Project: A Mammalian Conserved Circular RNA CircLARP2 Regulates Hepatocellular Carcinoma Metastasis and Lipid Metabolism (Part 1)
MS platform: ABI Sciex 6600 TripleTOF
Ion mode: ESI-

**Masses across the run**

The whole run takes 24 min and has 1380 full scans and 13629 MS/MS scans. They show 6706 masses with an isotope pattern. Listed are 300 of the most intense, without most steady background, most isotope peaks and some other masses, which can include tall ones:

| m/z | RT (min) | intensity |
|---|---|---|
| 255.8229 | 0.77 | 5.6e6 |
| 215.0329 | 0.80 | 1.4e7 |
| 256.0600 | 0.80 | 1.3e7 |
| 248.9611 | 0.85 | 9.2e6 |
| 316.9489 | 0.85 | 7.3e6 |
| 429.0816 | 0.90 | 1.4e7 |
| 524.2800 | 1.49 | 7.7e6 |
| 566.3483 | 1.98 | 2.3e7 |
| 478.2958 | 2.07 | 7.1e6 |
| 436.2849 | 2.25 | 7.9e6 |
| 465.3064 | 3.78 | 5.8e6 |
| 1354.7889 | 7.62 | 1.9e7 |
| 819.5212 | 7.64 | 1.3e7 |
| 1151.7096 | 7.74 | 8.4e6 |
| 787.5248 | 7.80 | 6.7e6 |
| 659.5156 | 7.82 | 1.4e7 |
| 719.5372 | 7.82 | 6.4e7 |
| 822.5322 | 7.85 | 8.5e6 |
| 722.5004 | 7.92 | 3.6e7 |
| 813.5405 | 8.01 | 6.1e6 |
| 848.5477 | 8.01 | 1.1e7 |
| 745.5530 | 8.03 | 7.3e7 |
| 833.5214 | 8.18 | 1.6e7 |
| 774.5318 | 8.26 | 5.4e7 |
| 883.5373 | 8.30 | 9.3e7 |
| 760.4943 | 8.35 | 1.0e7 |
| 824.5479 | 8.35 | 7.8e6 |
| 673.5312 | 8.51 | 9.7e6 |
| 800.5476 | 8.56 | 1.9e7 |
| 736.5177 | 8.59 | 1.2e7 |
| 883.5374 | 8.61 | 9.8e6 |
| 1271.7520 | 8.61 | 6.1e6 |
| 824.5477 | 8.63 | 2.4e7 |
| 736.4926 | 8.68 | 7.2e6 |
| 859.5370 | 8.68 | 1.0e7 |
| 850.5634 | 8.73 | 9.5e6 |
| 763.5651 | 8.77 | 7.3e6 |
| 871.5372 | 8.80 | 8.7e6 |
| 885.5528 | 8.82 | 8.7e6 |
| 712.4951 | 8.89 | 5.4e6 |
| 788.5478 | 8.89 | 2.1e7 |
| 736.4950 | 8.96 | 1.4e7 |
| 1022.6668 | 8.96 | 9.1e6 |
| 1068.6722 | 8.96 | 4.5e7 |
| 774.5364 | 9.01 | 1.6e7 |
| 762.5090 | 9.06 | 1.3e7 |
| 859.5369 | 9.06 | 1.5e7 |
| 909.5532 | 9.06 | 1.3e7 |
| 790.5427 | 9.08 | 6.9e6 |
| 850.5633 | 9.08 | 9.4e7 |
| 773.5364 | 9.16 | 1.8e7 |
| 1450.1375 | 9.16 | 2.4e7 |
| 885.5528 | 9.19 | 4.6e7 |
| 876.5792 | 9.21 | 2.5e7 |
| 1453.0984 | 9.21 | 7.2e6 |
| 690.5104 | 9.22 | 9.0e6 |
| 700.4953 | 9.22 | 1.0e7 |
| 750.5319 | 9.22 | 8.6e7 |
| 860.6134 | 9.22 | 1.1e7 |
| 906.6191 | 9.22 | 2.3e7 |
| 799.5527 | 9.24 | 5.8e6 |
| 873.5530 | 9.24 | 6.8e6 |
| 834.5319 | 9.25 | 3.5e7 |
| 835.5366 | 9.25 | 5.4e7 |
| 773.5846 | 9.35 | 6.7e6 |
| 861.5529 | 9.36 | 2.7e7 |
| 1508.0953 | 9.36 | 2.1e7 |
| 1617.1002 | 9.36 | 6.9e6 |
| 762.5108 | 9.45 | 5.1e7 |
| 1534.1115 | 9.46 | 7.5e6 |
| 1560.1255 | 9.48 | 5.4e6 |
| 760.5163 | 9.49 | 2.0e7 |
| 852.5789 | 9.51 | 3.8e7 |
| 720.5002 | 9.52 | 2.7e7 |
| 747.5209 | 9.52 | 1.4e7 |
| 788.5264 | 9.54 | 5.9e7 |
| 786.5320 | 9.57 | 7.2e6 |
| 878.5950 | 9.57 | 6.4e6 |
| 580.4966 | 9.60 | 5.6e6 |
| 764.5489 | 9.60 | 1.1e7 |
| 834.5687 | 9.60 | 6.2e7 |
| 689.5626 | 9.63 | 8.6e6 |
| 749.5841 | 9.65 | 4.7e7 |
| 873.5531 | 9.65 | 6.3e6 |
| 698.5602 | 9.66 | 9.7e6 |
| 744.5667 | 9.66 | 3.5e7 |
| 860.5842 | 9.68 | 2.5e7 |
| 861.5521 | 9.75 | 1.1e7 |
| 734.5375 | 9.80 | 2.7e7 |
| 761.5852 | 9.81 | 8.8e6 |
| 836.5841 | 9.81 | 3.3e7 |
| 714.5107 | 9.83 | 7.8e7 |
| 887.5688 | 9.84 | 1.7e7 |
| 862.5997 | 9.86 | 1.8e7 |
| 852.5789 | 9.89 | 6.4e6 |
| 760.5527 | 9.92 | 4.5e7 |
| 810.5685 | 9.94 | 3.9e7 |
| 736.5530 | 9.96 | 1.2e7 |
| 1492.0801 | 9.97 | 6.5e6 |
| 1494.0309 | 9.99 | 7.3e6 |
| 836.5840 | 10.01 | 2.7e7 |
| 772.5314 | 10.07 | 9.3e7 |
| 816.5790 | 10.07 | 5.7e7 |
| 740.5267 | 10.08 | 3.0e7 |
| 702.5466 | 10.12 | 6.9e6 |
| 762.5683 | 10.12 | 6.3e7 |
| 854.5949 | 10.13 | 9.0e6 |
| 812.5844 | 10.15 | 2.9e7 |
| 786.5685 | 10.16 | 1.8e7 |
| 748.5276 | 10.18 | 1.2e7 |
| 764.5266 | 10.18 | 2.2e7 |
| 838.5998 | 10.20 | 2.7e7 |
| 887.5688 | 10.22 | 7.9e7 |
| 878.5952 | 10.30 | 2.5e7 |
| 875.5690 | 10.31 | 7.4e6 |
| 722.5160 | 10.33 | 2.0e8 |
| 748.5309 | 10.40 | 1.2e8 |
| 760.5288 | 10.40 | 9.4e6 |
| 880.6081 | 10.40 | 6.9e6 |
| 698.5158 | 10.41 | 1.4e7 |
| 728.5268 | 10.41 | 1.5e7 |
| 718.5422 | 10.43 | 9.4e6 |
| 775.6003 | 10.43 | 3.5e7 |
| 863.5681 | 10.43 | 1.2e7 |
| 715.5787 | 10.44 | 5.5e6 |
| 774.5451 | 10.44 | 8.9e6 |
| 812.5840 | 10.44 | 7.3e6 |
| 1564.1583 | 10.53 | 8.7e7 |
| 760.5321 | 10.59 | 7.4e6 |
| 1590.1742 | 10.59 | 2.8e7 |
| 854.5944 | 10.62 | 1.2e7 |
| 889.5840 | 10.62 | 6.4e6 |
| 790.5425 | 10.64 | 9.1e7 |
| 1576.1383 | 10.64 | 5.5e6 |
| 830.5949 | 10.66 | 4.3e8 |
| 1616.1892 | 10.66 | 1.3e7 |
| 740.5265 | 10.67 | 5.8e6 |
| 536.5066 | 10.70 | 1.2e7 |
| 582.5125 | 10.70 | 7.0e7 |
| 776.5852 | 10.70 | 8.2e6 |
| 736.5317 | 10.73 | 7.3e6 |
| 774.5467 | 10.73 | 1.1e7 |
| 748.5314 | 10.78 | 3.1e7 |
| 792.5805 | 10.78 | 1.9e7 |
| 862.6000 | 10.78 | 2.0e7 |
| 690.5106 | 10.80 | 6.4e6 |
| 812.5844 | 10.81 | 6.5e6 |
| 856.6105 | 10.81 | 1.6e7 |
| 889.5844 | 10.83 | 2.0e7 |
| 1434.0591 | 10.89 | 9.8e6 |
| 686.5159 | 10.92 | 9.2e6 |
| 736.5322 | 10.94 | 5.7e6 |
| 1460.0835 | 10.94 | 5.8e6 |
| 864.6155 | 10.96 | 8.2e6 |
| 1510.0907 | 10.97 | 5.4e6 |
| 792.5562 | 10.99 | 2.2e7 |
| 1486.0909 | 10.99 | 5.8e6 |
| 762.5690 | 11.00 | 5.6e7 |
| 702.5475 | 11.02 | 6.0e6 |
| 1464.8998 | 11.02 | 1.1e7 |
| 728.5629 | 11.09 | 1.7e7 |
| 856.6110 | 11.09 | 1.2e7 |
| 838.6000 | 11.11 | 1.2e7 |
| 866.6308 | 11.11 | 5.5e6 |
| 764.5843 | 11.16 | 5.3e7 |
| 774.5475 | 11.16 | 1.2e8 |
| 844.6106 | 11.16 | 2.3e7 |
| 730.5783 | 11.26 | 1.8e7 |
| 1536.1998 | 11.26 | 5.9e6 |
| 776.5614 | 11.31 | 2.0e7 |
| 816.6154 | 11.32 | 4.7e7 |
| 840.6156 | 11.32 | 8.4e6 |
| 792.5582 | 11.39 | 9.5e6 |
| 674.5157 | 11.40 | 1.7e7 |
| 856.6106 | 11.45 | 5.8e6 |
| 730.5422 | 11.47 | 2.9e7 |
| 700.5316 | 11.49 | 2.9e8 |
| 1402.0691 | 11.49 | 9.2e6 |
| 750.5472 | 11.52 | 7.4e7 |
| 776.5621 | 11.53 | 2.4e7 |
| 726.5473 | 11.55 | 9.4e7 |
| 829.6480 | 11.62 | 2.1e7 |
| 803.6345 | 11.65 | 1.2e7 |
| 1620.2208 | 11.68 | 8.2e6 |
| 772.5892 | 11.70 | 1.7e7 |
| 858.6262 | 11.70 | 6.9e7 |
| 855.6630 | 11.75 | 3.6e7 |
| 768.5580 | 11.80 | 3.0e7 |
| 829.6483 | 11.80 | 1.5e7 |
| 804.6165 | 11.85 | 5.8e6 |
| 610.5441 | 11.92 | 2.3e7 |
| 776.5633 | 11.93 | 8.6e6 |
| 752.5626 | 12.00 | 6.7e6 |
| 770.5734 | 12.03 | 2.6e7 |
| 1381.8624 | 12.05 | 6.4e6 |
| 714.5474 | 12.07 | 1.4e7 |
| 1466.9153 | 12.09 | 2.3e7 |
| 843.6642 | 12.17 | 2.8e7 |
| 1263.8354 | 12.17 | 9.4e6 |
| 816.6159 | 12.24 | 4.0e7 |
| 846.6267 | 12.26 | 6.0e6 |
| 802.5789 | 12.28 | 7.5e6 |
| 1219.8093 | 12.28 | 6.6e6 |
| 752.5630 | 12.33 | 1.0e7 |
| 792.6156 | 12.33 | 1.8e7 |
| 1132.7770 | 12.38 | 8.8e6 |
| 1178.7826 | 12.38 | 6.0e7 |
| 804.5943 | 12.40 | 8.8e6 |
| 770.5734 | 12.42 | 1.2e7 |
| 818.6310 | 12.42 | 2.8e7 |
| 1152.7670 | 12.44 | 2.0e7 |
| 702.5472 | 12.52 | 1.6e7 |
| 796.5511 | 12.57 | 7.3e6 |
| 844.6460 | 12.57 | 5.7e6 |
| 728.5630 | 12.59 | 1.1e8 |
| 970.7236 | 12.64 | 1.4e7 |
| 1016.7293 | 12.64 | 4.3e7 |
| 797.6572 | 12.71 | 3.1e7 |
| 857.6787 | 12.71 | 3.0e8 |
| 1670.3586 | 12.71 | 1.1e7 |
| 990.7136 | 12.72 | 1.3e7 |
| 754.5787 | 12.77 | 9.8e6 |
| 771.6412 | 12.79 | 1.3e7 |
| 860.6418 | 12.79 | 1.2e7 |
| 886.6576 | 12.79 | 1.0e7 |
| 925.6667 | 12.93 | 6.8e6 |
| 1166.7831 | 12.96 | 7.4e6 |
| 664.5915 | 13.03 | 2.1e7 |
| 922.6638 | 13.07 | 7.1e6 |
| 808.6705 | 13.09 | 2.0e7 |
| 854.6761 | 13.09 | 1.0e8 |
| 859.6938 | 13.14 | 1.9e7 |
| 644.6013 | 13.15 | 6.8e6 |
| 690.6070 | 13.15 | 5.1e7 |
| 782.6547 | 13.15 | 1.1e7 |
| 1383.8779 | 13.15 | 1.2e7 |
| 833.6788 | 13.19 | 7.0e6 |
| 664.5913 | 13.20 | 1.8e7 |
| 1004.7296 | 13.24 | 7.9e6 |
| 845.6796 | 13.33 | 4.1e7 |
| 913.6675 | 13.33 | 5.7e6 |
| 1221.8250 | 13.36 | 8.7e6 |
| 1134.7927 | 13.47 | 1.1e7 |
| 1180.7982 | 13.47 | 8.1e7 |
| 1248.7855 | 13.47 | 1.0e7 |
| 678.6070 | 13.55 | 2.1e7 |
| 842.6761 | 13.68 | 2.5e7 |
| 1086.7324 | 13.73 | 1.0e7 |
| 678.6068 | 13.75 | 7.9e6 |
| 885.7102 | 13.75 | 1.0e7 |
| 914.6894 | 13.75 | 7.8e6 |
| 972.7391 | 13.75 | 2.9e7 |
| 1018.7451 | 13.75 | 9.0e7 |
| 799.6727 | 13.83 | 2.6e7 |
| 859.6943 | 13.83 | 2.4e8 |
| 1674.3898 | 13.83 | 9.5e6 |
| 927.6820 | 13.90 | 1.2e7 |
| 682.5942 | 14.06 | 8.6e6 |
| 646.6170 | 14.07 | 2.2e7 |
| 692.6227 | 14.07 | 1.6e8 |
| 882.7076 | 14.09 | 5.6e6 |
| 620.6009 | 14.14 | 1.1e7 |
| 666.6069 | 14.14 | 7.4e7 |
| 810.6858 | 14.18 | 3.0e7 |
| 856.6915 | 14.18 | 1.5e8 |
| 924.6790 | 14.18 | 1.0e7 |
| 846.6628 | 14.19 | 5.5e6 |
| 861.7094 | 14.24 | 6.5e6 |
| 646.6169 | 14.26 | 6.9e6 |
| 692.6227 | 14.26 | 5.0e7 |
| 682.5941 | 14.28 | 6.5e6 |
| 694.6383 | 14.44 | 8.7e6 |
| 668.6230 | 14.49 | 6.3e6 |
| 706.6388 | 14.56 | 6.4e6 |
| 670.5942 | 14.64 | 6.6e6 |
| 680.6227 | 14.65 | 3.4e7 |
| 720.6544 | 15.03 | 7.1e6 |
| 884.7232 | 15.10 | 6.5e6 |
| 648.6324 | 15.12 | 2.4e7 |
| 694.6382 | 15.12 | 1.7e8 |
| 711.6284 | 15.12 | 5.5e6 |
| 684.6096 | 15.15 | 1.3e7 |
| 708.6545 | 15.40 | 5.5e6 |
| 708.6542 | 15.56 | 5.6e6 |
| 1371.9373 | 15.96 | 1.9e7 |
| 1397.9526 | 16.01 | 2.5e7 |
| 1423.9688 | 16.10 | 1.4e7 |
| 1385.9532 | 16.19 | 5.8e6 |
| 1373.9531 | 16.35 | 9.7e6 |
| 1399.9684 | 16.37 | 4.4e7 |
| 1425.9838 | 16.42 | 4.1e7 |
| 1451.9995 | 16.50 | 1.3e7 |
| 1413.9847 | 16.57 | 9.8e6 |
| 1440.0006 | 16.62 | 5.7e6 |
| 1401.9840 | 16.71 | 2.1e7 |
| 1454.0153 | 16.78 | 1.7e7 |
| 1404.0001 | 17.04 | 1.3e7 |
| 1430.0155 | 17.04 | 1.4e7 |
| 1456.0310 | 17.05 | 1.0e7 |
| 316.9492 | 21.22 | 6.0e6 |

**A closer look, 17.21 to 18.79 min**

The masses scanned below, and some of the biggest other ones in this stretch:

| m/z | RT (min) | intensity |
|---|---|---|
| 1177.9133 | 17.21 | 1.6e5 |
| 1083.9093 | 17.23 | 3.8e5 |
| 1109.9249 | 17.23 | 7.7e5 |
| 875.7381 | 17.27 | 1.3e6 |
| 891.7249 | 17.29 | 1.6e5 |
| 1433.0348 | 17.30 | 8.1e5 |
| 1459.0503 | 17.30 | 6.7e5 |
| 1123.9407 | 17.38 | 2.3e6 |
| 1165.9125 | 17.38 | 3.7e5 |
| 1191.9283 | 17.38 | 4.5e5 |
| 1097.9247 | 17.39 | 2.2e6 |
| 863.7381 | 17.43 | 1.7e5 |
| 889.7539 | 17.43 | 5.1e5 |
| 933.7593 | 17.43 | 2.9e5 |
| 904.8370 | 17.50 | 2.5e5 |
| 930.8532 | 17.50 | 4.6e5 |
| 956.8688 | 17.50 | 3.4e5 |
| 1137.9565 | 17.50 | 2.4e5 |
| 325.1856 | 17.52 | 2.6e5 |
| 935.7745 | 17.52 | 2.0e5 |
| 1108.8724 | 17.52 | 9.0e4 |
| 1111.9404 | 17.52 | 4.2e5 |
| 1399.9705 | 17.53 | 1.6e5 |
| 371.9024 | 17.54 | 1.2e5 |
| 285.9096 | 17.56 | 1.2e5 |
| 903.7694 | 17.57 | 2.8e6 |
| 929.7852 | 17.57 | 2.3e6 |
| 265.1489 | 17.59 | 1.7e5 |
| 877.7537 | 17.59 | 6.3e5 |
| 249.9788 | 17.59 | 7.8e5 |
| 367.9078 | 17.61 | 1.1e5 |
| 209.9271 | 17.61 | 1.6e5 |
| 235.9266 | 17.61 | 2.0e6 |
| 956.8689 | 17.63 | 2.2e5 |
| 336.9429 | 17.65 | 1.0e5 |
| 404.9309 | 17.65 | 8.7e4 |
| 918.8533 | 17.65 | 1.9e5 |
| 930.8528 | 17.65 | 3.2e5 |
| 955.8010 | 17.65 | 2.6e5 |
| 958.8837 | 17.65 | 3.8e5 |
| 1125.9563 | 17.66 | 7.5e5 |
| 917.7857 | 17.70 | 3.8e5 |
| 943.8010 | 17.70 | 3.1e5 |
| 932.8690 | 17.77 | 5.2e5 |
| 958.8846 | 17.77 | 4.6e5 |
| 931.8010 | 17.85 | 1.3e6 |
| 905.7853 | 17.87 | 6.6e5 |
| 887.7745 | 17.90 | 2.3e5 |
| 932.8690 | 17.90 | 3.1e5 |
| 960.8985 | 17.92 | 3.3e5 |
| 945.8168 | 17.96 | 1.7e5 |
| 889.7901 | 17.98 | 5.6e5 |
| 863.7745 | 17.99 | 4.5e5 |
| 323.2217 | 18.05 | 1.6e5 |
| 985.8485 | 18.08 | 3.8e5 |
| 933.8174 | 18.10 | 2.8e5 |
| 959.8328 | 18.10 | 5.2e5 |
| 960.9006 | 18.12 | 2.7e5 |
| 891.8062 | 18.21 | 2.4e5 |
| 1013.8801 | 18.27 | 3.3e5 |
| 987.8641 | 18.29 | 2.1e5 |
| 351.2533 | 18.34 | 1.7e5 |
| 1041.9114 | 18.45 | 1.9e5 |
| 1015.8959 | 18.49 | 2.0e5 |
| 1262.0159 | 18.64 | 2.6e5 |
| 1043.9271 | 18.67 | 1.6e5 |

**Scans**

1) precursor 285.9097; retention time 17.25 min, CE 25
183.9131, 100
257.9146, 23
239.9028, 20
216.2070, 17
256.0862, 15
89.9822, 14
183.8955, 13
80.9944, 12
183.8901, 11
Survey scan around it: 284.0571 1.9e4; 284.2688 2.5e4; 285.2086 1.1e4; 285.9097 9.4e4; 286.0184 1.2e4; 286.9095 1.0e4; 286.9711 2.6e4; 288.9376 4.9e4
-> Reads as inorganic or metal-containing ion. A better scan would help confirm this. Confidence 0.78.

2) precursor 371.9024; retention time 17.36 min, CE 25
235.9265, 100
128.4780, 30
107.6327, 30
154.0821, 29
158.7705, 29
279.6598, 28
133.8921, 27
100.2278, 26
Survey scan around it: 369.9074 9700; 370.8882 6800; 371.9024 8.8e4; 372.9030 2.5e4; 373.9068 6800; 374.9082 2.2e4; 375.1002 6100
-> Reads as inorganic or metal-containing ion. A better scan would help confirm this. Confidence 0.78.

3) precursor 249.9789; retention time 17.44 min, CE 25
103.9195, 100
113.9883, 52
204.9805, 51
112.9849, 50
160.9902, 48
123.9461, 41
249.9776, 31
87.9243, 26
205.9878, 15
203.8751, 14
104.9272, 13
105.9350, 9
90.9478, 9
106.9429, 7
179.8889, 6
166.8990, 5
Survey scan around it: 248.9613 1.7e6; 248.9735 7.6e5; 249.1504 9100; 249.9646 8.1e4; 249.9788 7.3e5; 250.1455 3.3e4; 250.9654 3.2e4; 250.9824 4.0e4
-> Reads as inorganic or metal-containing ion. Confidence 0.80.

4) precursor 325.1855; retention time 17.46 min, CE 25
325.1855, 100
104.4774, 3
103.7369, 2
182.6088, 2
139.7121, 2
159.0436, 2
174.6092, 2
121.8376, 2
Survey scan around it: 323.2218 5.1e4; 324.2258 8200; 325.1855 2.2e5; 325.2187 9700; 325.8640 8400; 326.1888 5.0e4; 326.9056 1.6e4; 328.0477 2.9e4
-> Best ion formula, uncertain: C18H29O3S-. A better scan would help confirm this.

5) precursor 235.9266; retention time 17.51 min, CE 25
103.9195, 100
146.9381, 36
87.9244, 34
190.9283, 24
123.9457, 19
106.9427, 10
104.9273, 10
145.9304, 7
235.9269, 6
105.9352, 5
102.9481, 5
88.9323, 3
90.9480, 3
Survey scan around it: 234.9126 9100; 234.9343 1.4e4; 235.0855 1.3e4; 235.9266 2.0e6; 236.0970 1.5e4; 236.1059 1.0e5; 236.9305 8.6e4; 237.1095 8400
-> Reads as inorganic or metal-containing ion. Confidence 0.80.

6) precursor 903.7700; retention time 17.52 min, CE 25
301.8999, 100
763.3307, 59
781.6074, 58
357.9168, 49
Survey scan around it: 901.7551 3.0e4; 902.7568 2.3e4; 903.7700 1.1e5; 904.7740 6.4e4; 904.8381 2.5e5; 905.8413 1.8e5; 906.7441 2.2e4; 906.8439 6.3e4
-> Best ion formula, uncertain: C56H103O8-. Much of the strong signal is not assigned to this ion.

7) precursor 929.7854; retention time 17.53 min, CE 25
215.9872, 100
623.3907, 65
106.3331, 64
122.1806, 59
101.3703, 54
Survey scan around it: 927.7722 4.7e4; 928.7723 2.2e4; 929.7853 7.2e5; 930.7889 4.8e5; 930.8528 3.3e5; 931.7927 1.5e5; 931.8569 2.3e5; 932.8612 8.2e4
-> Best ion formula, uncertain: C58H105O8-. A better scan would help confirm this. Much of the strong signal is not assigned to this ion.

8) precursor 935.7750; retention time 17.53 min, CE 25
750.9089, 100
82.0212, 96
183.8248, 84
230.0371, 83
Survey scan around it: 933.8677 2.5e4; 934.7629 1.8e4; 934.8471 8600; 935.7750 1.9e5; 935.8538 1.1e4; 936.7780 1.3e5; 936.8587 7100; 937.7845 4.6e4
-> Best ion formula, uncertain: C60H103O7-. Much of the strong signal is not assigned to this ion.

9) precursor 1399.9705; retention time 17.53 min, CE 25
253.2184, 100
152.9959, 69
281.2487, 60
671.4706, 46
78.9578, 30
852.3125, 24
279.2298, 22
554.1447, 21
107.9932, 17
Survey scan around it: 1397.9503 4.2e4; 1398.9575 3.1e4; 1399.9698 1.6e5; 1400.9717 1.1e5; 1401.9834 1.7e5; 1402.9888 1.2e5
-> Best ion formula, uncertain: C77H141O17P2-. A better scan would help confirm this. Confidence 0.81.
Peak formulas, by exact mass: 152.9959 C3H6O5P-; 253.2184 C16H29O2-; 281.2487 C18H33O2-

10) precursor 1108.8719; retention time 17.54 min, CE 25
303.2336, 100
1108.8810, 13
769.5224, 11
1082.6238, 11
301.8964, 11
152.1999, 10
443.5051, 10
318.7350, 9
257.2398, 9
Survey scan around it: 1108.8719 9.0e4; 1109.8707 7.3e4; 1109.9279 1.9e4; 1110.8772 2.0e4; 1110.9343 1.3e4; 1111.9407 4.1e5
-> Tentatively the lipid PC 60:8 (C68H120NO8P, [M-H]-). Confidence 0.63.
Peak formulas, by exact mass: 303.2336 C20H31O2-; 769.5224 C46H74O7P-; 1108.8810 C68H119NO8P- (precursor)

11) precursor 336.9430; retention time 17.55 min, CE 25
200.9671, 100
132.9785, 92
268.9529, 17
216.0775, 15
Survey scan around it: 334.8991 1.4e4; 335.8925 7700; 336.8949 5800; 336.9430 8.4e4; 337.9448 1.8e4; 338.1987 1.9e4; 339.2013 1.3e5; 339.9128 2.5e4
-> Reads as inorganic or metal-containing ion. Confidence 0.80.

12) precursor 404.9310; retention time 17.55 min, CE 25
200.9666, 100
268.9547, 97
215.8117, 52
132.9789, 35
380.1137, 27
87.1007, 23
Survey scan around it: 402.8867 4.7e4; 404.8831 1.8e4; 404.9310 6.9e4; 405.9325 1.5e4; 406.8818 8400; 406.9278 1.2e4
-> Reads as inorganic or metal-containing ion. Confidence 0.80.

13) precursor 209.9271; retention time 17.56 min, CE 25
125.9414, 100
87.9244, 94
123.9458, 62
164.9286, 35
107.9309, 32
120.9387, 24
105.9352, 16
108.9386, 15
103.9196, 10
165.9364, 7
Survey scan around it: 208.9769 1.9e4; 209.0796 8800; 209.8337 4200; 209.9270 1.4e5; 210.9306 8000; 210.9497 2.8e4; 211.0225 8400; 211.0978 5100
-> Reads as inorganic or metal-containing ion. Confidence 0.80.

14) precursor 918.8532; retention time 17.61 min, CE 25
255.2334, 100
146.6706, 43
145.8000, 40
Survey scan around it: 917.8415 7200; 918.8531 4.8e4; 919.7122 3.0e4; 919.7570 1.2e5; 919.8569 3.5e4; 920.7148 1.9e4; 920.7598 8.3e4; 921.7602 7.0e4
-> Best ion formula, uncertain: C58H112NO6-. A better scan would help confirm this. Confidence 0.86.
Peak formulas, by exact mass: 255.2334 C16H31O2-

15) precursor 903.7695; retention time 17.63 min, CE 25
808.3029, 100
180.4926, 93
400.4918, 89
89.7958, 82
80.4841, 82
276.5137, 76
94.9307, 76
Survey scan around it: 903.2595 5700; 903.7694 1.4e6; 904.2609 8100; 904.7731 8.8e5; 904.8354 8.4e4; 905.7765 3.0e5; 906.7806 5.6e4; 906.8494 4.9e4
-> Best ion formula, uncertain: C56H103O8-. Much of the strong signal is not assigned to this ion.

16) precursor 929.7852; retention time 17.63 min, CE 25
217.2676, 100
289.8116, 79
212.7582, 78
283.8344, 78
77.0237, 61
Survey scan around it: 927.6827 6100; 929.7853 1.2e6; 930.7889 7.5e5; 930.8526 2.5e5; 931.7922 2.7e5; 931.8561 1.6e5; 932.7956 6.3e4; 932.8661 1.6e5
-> Ion formula C58H105O8-; adduct and structure open. Much of the strong signal is not assigned to this ion.

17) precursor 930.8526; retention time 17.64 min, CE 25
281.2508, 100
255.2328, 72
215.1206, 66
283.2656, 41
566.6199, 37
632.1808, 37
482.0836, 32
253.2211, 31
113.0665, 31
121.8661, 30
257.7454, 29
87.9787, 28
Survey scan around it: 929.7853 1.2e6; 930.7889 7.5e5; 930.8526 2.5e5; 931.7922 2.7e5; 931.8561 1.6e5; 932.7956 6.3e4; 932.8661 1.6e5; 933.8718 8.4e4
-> Best ion formula, uncertain: C59H112NO6-. The spectrum may be mixed.

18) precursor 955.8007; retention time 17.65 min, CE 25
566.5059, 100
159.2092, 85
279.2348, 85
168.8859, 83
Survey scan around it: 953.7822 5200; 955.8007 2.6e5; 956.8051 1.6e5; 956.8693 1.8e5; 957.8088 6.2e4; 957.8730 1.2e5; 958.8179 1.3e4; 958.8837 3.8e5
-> Ion formula C60H107O8-; adduct and structure open.

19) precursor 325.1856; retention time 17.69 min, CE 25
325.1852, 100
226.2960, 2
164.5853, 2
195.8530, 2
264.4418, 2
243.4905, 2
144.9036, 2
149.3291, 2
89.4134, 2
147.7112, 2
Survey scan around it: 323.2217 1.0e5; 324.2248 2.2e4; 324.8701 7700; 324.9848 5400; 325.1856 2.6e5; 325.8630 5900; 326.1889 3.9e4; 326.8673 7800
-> Best ion formula, uncertain: C18H29O3S-. A better scan would help confirm this.

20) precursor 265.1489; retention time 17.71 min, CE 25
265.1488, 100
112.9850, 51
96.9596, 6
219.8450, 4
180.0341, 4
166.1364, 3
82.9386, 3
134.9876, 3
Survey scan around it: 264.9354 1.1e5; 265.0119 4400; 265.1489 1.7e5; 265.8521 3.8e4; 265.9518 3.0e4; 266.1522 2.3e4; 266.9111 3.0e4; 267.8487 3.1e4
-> Best ion formula, uncertain: C12H25O4S-.

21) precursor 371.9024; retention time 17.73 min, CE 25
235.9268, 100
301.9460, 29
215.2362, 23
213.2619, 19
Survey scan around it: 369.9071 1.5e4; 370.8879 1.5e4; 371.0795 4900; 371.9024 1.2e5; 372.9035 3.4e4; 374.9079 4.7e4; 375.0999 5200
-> Reads as inorganic or metal-containing ion. Confidence 0.65.

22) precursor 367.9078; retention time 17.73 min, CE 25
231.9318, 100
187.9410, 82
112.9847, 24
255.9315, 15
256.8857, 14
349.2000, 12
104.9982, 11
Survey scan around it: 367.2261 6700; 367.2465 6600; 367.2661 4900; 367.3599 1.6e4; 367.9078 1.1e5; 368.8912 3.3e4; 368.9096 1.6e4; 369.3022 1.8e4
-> Reads as inorganic or metal-containing ion. Confidence 0.80.

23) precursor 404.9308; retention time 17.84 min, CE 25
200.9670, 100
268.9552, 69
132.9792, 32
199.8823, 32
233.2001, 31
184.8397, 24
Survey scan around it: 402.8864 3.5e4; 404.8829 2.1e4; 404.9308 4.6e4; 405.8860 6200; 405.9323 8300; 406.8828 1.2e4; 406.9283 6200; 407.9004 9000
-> Reads as inorganic or metal-containing ion. Confidence 0.80.

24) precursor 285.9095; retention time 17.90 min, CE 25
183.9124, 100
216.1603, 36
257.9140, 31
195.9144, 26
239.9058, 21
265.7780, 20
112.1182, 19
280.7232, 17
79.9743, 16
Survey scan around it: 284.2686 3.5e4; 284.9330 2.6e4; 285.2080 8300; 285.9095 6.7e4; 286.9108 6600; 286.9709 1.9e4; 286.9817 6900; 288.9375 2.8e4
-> Reads as inorganic or metal-containing ion. Confidence 0.80.

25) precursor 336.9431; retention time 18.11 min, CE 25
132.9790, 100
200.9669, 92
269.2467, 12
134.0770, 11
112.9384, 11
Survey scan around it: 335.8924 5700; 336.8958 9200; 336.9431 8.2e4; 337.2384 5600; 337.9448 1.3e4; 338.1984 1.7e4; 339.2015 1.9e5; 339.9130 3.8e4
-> Reads as inorganic or metal-containing ion. Confidence 0.80.

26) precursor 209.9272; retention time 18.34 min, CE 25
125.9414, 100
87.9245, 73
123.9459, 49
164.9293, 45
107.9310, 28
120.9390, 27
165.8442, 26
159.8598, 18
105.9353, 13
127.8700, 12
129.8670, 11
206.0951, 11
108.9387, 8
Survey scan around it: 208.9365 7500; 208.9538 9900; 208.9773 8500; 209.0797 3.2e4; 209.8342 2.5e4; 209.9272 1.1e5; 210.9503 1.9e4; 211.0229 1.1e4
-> Reads as inorganic or metal-containing ion. Confidence 0.80.

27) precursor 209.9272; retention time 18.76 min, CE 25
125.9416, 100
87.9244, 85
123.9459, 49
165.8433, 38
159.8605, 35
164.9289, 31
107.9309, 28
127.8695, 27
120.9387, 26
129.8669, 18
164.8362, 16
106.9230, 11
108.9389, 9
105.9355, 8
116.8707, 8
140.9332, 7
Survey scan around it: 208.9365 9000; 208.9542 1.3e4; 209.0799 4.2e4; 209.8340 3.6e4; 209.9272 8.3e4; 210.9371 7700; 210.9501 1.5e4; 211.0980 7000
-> Reads as inorganic or metal-containing ion. Confidence 0.80.

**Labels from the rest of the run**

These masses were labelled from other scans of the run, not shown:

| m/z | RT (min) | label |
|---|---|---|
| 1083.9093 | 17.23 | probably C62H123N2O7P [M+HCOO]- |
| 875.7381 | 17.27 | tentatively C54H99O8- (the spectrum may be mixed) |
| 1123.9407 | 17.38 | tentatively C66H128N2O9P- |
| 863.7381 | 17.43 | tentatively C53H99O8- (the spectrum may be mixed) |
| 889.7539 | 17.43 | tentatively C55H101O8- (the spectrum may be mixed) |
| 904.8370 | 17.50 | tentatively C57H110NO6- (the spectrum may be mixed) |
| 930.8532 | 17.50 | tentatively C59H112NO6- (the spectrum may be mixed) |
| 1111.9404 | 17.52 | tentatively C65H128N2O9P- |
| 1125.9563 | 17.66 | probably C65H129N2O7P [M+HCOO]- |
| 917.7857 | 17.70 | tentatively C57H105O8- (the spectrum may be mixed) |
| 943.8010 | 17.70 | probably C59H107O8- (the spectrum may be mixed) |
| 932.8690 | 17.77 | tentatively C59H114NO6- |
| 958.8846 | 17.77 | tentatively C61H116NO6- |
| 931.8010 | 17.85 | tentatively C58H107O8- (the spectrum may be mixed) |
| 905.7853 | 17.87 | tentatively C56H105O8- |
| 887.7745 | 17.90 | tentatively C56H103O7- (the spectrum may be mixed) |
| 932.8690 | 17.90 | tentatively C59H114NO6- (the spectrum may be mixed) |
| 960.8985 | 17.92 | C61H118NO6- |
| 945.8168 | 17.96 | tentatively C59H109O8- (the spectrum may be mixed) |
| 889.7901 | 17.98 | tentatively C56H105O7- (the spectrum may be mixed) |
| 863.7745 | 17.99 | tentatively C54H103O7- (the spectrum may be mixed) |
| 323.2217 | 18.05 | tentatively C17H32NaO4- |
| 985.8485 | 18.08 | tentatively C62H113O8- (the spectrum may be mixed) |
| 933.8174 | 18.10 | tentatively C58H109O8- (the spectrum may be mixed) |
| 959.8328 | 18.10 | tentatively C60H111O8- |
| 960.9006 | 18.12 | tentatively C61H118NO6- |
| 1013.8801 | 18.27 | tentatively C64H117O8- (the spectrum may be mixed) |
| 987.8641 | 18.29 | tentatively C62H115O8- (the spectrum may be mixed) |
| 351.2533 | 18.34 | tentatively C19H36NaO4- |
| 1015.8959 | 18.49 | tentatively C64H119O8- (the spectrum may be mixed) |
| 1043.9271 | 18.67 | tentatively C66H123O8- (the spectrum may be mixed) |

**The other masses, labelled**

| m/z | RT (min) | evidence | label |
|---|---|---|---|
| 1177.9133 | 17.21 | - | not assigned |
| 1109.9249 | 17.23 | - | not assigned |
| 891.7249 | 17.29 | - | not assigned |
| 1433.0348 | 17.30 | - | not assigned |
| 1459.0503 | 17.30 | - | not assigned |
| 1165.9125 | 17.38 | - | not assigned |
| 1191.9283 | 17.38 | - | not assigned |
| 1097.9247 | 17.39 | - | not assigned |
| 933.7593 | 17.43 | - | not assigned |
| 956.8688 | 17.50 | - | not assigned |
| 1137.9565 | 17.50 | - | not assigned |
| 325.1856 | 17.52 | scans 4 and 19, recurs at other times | tentatively C18H29O3S- (perhaps background, or a peak's tail) |
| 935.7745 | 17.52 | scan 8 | tentatively C60H103O7- (the spectrum may be mixed) |
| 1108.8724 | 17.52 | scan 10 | tentatively PC 60:8, C68H120NO8P [M-H]- |
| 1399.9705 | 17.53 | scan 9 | tentatively C77H141O17P2- |
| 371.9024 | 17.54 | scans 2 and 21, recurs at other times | probably an inorganic or metal-containing ion (perhaps background, or a peak's tail) |
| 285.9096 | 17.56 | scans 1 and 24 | probably an inorganic or metal-containing ion |
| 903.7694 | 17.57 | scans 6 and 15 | tentatively C56H103O8- (the spectrum may be mixed) |
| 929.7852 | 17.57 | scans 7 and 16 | tentatively C58H105O8- (the spectrum may be mixed) |
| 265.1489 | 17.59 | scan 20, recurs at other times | tentatively C12H25O4S- (perhaps background, or a peak's tail) |
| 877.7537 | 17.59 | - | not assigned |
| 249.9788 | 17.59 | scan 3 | probably an inorganic or metal-containing ion |
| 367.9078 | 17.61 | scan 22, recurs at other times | probably an inorganic or metal-containing ion (perhaps background, or a peak's tail) |
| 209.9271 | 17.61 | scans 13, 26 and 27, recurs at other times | probably an inorganic or metal-containing ion (perhaps background, or a peak's tail) |
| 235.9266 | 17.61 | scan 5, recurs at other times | probably an inorganic or metal-containing ion (perhaps background, or a peak's tail) |
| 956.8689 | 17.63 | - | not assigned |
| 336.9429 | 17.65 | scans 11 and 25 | probably an inorganic or metal-containing ion |
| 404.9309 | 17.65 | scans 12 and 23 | probably an inorganic or metal-containing ion |
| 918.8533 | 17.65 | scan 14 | tentatively C58H112NO6- |
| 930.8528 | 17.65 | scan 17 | tentatively C59H112NO6- (the spectrum may be mixed) |
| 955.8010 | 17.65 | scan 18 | probably C60H107O8- |
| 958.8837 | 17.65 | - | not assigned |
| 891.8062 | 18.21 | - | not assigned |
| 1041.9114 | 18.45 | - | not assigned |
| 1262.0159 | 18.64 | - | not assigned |